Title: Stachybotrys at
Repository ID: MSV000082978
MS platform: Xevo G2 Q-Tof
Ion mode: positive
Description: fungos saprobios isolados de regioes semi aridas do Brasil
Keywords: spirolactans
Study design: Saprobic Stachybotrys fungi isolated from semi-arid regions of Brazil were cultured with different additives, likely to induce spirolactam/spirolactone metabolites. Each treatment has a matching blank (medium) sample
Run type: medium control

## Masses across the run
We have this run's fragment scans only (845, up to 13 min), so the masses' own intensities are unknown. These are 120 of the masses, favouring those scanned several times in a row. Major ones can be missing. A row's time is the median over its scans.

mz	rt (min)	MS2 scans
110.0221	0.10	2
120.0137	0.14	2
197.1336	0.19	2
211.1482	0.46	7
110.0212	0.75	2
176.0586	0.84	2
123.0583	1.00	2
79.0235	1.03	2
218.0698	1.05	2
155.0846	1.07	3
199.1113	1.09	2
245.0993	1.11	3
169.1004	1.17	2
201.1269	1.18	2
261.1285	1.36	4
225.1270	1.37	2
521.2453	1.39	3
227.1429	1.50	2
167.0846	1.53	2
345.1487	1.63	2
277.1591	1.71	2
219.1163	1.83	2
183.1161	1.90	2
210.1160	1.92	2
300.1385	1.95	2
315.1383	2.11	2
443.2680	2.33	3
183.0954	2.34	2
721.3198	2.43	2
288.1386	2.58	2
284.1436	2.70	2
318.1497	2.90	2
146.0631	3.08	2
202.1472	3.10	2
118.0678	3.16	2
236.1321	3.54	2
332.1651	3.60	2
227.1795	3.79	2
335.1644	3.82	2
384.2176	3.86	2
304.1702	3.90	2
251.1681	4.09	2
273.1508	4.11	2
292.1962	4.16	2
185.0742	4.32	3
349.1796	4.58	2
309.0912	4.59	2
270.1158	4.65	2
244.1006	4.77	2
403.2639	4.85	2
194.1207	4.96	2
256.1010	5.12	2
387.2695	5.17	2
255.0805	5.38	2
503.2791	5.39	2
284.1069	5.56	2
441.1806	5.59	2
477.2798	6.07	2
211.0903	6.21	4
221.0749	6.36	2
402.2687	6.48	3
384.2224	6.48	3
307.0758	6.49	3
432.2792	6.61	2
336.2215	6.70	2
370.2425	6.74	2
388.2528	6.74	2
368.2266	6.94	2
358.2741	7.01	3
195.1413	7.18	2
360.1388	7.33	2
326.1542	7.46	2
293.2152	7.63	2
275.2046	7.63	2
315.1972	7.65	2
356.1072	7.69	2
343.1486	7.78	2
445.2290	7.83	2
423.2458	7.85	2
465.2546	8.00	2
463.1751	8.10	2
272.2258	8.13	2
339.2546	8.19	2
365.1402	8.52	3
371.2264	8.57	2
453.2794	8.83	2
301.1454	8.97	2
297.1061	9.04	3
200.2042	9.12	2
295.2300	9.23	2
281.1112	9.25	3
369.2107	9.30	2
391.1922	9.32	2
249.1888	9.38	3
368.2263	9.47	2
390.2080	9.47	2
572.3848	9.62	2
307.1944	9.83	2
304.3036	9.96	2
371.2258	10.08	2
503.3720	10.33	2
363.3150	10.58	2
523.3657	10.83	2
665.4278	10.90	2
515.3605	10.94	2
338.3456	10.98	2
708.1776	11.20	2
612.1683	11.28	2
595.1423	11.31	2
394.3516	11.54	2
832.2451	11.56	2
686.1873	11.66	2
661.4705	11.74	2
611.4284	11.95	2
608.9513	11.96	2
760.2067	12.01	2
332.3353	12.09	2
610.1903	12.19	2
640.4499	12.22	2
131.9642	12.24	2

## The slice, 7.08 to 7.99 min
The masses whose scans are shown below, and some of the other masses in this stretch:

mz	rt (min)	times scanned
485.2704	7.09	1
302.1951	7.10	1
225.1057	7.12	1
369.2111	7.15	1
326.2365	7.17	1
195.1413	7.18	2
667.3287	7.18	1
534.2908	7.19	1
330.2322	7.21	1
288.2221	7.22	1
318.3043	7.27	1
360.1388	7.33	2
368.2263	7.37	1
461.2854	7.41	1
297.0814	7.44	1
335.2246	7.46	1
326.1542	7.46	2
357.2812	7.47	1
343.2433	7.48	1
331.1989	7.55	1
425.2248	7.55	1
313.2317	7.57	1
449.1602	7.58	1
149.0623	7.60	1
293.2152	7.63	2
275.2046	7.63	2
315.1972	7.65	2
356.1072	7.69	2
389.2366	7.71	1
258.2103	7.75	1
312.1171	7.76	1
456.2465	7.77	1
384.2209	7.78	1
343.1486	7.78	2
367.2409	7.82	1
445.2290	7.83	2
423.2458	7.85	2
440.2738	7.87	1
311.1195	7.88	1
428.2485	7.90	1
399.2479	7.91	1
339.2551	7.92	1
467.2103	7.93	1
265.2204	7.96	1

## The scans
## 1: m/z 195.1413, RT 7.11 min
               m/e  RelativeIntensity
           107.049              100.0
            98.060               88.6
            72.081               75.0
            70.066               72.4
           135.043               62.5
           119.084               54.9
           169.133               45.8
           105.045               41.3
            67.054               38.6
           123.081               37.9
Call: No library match. No confident formula.

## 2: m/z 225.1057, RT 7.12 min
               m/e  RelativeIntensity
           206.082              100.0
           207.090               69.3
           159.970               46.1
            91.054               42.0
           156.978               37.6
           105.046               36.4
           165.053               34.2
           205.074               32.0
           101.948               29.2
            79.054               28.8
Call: Ion formula probably C14H13N2O+. This spectrum alone may not be enough to confirm it.

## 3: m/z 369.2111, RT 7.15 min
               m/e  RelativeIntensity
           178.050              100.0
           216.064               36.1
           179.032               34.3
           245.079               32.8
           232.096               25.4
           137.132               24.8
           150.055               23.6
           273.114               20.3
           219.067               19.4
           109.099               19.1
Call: Ion formula probably C23H29O4+. A better scan would help confirm this. Much of the strong signal is not assigned to this ion.

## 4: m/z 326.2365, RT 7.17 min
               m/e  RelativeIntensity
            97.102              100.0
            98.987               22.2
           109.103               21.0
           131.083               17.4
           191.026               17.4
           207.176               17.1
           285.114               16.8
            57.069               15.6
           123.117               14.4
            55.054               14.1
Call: Ion formula probably C18H32NO4+. Much of the strong signal is not assigned to this ion.

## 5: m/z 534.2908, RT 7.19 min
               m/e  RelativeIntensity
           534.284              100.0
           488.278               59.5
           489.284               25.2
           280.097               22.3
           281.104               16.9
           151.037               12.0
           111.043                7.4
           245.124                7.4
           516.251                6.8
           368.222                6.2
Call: Ion formula probably C32H40NO6+.

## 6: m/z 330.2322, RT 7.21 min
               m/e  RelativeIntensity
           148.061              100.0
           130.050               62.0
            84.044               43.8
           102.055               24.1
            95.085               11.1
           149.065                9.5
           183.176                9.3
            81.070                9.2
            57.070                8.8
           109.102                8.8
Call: Fragments: 148.061 C5H10NO4+, 130.050 C5H8NO3+, 102.055 C4H8NO2+, 84.044 C4H6NO+. [M+H]+ of C17H31NO5; probably glutamate dodecanoic acid, CCCCCCCCCCCC(=O)NC(CCC(=O)O)C(=O)O or a near isomer.

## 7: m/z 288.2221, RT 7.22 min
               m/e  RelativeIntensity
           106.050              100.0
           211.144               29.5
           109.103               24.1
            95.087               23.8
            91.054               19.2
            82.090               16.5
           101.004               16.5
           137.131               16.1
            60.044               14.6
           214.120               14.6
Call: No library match. No confident formula. By mass alone: 60.044 C2H6NO+.

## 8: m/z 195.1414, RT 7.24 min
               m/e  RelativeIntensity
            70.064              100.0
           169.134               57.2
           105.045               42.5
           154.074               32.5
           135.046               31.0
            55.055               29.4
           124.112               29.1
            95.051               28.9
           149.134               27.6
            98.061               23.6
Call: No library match. No confident formula. Neutral losses: CH2O2 to 149.134.

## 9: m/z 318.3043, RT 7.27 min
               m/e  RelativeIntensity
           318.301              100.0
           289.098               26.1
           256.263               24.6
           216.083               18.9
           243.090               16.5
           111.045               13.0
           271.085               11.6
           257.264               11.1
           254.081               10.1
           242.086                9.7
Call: The ion is C18H40NO3+. A better scan would help confirm this.

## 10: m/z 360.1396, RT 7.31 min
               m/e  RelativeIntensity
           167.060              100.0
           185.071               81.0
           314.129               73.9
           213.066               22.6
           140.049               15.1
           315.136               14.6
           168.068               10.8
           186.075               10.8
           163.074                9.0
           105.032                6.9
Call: Assigned product ions: 185.071 C11H9N2O+, 167.060 C11H7N2+. [M+H]+ of C21H17N3O3, probably O=C(NC(Cc1ccccc1)C(=O)O)c1nccc2c1[nH]c1ccccc12.
Ranked candidates for C21H17N3O3 [M+H]+: O=C(NC(Cc1ccccc1)C(=O)O)c1nccc2c1[nH]c1ccccc12 0.70; O=C(NC(Cc1ccccc1)C(=O)O)c1cc2c(cn1)[nH]c1ccccc12 0.06; other 0.24

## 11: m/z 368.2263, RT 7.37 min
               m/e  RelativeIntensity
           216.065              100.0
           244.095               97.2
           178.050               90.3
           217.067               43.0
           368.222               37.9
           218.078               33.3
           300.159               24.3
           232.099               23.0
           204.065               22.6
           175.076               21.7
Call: Assigned ions: 244.095 C14H14NO3+, 216.065 C12H10NO3+, 178.050 C9H8NO3+. The ion is C23H30NO3+.

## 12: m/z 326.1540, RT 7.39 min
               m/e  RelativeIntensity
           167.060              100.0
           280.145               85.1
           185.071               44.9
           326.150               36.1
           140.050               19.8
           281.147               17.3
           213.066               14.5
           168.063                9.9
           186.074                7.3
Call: Assigned ions: 280.145 C17H18N3O+, 185.071 C11H9N2O+, 167.060 C11H7N2+, 140.050 C10H6N+. Likely formula C18H19N3O3 ([M+H]+, ion C18H20N3O3+).
Ranked candidates for C18H19N3O3 [M+H]+: CCC(C)C(NC(=O)c1cc2c(cn1)[nH]c1ccccc12)C(=O)O 0.12; CCC(C)C(NC(=O)c1nccc2c1[nH]c1ccccc12)C(=O)O (in silico) 0.09; CC(C)CC(NC(=O)c1cc2c(cn1)[nH]c1ccccc12)C(=O)O 0.05; other 0.74

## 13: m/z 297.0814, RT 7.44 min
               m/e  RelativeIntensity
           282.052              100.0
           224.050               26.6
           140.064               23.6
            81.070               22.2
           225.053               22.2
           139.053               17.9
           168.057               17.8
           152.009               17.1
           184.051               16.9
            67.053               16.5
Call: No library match. No confident formula. By mass alone: 81.070 C6H9+.

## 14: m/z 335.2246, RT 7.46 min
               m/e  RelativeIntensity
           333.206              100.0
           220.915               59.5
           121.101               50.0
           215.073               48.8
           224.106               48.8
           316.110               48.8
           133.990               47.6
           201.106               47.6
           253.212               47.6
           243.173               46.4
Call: Peaks explained: 243.173 C17H23O+, 121.101 C9H13+. Likely formula C20H30O4 ([M+H]+, ion C20H31O4+).

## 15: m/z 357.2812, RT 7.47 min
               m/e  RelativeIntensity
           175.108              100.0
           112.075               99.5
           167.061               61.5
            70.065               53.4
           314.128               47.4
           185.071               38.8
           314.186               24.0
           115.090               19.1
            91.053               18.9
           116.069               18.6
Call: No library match. No confident formula. By mass alone: 70.065 C4H8N+.

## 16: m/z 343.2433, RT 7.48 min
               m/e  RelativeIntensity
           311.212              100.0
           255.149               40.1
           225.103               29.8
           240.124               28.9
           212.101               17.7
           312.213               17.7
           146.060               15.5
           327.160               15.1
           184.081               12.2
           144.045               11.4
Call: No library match. No confident formula. Neutral losses: CH4O to 311.212.

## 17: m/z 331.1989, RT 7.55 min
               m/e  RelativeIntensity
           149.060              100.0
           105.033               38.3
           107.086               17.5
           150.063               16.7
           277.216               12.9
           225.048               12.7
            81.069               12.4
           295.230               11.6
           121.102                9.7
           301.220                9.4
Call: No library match. No confident formula. By mass alone: 121.102 C9H13+, 81.069 C6H9+.

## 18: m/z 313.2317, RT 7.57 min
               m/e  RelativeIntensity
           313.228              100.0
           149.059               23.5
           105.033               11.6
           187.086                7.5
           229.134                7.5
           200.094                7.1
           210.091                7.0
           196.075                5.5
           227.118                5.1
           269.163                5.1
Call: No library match. No confident formula.

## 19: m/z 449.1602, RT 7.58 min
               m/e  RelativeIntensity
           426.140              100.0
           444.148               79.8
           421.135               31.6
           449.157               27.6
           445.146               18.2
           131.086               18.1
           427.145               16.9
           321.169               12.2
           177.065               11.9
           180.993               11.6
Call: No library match. No confident formula. By mass alone: 131.086 C10H11+.

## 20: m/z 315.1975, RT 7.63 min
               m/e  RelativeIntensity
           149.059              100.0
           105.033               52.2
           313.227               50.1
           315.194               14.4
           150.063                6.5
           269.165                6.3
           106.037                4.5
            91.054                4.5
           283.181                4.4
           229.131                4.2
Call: Ion formula probably C18H28NaO3+. This ion alone may not settle the call.

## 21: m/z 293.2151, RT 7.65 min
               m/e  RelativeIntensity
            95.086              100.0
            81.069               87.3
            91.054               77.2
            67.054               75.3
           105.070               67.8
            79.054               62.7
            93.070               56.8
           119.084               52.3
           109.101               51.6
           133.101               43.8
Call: Likely formula C18H28O3 ([M+H]+, ion C18H29O3+).

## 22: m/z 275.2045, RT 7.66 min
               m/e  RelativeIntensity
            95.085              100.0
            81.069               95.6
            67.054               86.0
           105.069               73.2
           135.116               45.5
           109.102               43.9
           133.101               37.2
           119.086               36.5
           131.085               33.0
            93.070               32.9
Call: Elutes with scan 21, and the two masses fit one molecule, C18H28O3, as [M+H]+ there and [M+H-H2O]+ here. The ion is then C18H27O2+.

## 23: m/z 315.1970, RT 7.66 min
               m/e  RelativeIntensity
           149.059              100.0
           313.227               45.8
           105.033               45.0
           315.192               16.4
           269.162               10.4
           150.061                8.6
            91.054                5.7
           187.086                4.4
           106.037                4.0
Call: Elutes with scan 21, and together they fit one molecule, C18H28O3, as [M+H]+ there and [M+Na]+ here. So this ion is probably C18H28NaO3+.

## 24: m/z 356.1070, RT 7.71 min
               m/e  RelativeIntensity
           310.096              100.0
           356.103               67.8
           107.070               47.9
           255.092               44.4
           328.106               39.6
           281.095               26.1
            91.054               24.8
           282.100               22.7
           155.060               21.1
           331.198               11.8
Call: Ion formula probably C21H14N3O3+.
Ranked candidates for C21H13N3O3 [M+H]+: O=C(O)c1cc2c([nH]c3ccccc32)c(=O)c(-c2c[nH]c3ccccc23)n1 0.08; O=C(O)c1[nH]c(O)c2c1c1c3ccccc3[nH]c1c1[nH]c3ccccc3c12 0.04; other 0.88

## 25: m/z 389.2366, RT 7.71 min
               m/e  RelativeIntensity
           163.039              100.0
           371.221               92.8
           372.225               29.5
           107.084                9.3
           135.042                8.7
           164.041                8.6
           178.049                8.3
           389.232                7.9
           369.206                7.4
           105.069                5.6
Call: Likely formula C23H32O5 ([M+H]+, ion C23H33O5+).
Ranked candidates for C23H32O5 [M+H]+: Mer-NF5003E, CC1CCC2C(C)(C)C(O)CCC2(C)C12Cc1c(O)cc(CO)c(C=O)c1O2 0.08; Myrothecisin D, CC1CCC2C(=CCC(O)C2(C)C)C1(C)Cc1c(O)cc(CO)c(C=O)c1O 0.06; other 0.86

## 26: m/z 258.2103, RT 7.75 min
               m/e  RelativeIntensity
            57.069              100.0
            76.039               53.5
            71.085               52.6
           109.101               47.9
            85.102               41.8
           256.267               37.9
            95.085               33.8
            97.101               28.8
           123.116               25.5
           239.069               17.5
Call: [M+H]+ of C14H27NO3; a weak lead is N-Lauroylglycine, CCCCCCCCCCCC(=O)NCC(=O)O or something close to it.

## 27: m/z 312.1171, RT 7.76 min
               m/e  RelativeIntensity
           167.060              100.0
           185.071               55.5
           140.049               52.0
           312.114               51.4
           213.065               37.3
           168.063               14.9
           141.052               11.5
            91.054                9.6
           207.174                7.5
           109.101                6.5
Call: Likely formula C20H13N3O ([M+H]+, ion C20H14N3O+).
Ranked candidates for C20H13N3O [M+H]+: (1H-Indol-3-yl)(9H-pyrido[3,4-b]indol-1-yl)methanone, O=C(c1c[nH]c2ccccc12)c1nccc2c1[nH]c1ccccc12 0.50; Marinoquinoline F, O=C(c1c[nH]c2ccccc12)c1nc2ccccc2c2cc[nH]c12 0.12; other 0.38

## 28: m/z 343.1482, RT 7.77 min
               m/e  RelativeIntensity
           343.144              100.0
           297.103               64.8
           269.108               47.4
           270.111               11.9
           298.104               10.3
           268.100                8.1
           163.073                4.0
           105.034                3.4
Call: Likely formula C22H18N2O2 ([M+H]+, ion C22H19N2O2+).

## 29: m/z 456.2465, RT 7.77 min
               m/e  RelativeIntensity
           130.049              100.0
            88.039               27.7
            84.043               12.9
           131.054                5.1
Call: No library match. No confident formula. By mass alone: 130.049 C5H8NO3+, 88.039 C3H6NO2+.

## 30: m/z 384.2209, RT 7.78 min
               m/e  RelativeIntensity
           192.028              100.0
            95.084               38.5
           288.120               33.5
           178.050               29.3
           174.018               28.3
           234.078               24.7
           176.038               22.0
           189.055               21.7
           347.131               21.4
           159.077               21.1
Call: Ion formula probably C23H30NO4+.

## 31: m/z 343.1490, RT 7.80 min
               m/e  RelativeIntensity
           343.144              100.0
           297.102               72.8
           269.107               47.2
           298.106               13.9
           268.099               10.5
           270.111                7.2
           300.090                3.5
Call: Likely formula C22H18N2O2 ([M+H]+, ion C22H19N2O2+).

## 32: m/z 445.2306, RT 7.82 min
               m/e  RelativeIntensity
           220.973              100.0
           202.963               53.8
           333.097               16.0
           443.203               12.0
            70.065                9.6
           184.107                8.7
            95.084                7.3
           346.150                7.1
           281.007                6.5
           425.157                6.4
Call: Ion formula probably C20H38NaO7S+. This ion alone may not settle the call.

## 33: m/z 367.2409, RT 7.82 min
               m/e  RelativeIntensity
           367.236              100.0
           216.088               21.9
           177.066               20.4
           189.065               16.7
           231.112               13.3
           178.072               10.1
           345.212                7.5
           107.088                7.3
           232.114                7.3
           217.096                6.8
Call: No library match. No confident formula.

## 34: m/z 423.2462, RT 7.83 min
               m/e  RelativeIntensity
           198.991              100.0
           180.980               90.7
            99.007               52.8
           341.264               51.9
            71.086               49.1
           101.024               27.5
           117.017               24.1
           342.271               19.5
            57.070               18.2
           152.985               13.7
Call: Likely formula C20H38O7S ([M+H]+, ion C20H39O7S+).

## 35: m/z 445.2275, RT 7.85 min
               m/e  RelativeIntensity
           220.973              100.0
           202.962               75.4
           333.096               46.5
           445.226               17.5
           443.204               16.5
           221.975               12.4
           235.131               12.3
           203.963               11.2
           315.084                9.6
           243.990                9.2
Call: Comes out with scan 34, and together they fit one molecule, C20H38O7S, as [M+H]+ there and [M+Na]+ here. Assigned ions: 333.096 C12H22NaO7S+, 220.973 C4H6NaO7S+, 202.962 C4H4NaO6S+. [M+Na]+ of C20H38O7S; best candidate, uncertain: Docusate, CCCCC(CC)COC(=O)CC(C(=O)OCC(CC)CCCC)S(=O)(=O)O. Likely class: Fatty Acyls.
Ranked candidates for C20H38O7S [M+Na]+: Docusate, CCCCC(CC)COC(=O)CC(C(=O)OCC(CC)CCCC)S(=O)(=O)O 0.60; CCC(C)CC(C)(C)OC(=O)CC(C(=O)OC(C)(C)CC(C)CC)S(=O)(=O)O 0.05; CCCCCC(C)(C)OC(=O)CC(C(=O)OC(C)(C)CCCCC)S(=O)(=O)O 0.04; CCCC(C)C(CC)OC(=O)CC(C(=O)OC(CC)C(C)CCC)S(=O)(=O)O 0.03; other 0.28

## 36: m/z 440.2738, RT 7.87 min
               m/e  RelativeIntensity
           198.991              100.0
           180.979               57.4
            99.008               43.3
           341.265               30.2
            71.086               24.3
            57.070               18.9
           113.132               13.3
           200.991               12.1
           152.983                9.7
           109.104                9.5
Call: Appears at about the same time as scan 35, and the two masses fit one molecule, C20H38O7S, as [M+Na]+ there and [M+NH4]+ here. That would make the ion C20H42NO7S+.
Ranked candidates for C20H38O7S [M+NH4]+: Docusate, CCCCC(CC)COC(=O)CC(C(=O)OCC(CC)CCCC)S(=O)(=O)O 0.35; 1,4-dioctoxy-1,4-dioxobutane-2-sulfonic acid, CCCCCCCCOC(=O)CC(C(=O)OCCCCCCCC)S(=O)(=O)O 0.03; other 0.62

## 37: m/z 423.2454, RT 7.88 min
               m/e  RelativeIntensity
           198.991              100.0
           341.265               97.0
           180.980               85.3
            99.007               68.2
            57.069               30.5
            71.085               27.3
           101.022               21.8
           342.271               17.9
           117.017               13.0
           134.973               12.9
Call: Elutes with scan 35, and the two masses fit one molecule, C20H38O7S, as [M+Na]+ there and [M+H]+ here. From this scan alone: [M+H]+ of C20H38O7S; a weak lead is 1,4-bis(2-methylheptoxy)-1,4-dioxobutane-2-sulfonic acid, CCCCCC(C)COC(=O)CC(C(=O)OCC(C)CCCCC)S(=O)(=O)O or something close to it.

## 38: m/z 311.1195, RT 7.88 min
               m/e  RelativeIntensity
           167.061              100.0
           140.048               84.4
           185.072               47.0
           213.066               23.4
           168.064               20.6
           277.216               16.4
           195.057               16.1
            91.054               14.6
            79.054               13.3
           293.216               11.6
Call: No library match. No confident formula. By mass alone: 91.054 C7H7+, 79.054 C6H7+.

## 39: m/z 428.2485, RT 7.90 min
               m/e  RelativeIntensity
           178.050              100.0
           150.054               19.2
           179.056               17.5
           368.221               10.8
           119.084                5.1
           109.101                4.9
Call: The ion is C25H34NO5+.

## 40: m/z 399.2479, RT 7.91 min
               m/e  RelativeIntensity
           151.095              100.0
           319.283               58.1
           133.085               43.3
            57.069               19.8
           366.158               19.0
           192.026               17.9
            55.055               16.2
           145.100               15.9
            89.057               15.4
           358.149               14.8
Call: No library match. No confident formula. By mass alone: 57.069 C4H9+, 55.055 C4H7+.

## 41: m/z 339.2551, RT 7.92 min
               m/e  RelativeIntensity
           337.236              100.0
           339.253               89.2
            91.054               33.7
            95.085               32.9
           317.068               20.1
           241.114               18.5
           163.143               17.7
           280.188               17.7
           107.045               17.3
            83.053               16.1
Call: Ion formula probably C20H35O4+.

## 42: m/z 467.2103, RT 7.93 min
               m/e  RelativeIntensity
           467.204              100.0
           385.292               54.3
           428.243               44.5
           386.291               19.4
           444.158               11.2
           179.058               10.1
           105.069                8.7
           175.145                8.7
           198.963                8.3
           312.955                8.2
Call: Elutes with scan 34, and together they fit one molecule, C20H38O7S, as [M+H]+ there and [M+2Na-H]+ here. Going by this scan only: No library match. No confident formula. By mass alone: 105.069 C8H9+.

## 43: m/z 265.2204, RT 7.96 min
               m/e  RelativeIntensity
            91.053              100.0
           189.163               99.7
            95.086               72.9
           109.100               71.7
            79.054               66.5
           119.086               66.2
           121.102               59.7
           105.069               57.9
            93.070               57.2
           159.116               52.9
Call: Fragments: 189.163 C14H21+, 109.100 C8H13+, 95.086 C7H11+, 91.053 C7H7+. The ion is C17H29O2+.

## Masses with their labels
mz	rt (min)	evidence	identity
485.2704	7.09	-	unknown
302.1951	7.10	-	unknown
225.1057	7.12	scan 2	tentatively C14H13N2O+
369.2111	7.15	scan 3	tentatively C23H29O4+ (the spectrum may be mixed)
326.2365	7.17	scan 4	tentatively C18H32NO4+ (the spectrum may be mixed)
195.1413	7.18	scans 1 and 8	unknown
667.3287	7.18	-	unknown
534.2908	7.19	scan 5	tentatively C32H40NO6+
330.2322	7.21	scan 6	likely glutamate dodecanoic acid or an isomer, C17H31NO5 [M+H]+
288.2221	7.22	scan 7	unknown
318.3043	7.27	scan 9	probably C18H40NO3+
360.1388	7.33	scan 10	likely O=C(NC(Cc1ccccc1)C(=O)O)c1nccc2c1[nH]c1ccccc12, C21H17N3O3 [M+H]+
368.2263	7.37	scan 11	C23H30NO3+
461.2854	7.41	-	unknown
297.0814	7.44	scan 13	unknown
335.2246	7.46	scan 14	probably C20H30O4 [M+H]+
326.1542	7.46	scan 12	probably C18H19N3O3 [M+H]+
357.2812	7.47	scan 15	unknown
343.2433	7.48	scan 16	unknown
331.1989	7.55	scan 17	unknown
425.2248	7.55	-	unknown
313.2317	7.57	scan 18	unknown
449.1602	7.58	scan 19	unknown
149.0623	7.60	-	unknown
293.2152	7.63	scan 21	probably C18H28O3 [M+H]+
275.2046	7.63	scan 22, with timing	probably [M+H-H2O]+ of the molecule that gives 293.2152 (C18H28O3)
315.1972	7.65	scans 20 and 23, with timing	probably [M+Na]+ of the molecule that gives 293.2152 (C18H28O3)
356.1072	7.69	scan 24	tentatively C21H14N3O3+
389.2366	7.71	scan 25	probably C23H32O5 [M+H]+
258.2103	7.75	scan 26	tentatively N-Lauroylglycine or an isomer, C14H27NO3 [M+H]+
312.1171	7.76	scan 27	probably C20H13N3O [M+H]+
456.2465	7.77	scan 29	unknown
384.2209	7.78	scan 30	tentatively C23H30NO4+
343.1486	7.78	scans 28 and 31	probably C22H18N2O2 [M+H]+
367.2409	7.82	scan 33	unknown
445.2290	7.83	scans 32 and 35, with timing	tentatively Docusate, C20H38O7S [M+Na]+, usually a lab contaminant, though it may just be [M+Na]+ of the molecule that gives 423.2458 (C20H38O7S), usually a lab contaminant
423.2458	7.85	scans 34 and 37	tentatively 1,4-bis(2-methylheptoxy)-1,4-dioxobutane-2-sulfonic acid or an isomer, C20H38O7S [M+H]+, usually a lab contaminant
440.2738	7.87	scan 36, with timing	probably [M+NH4]+ of the molecule that gives 423.2458 (C20H38O7S), usually a lab contaminant
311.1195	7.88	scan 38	unknown
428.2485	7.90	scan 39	C25H34NO5+
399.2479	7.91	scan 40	unknown
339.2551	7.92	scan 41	tentatively C20H35O4+
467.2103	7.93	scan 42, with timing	probably [M+2Na-H]+ of the molecule that gives 423.2458 (C20H38O7S), usually a lab contaminant
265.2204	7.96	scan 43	C17H29O2+

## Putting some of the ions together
- At 7.63 min, 3 masses probably come from one molecule, C18H28O3: 293.2152 [M+H]+, 315.1972 [M+Na]+ and 275.2046 [M+H-H2O]+.
- At 7.85 min, 3 masses probably come from one molecule, tentatively 1,4-bis(2-methylheptoxy)-1,4-dioxobutane-2-sulfonic acid or an isomer (C20H38O7S), usually a lab contaminant: 423.2458 [M+H]+, 440.2738 [M+NH4]+ and 467.2103 [M+2Na-H]+.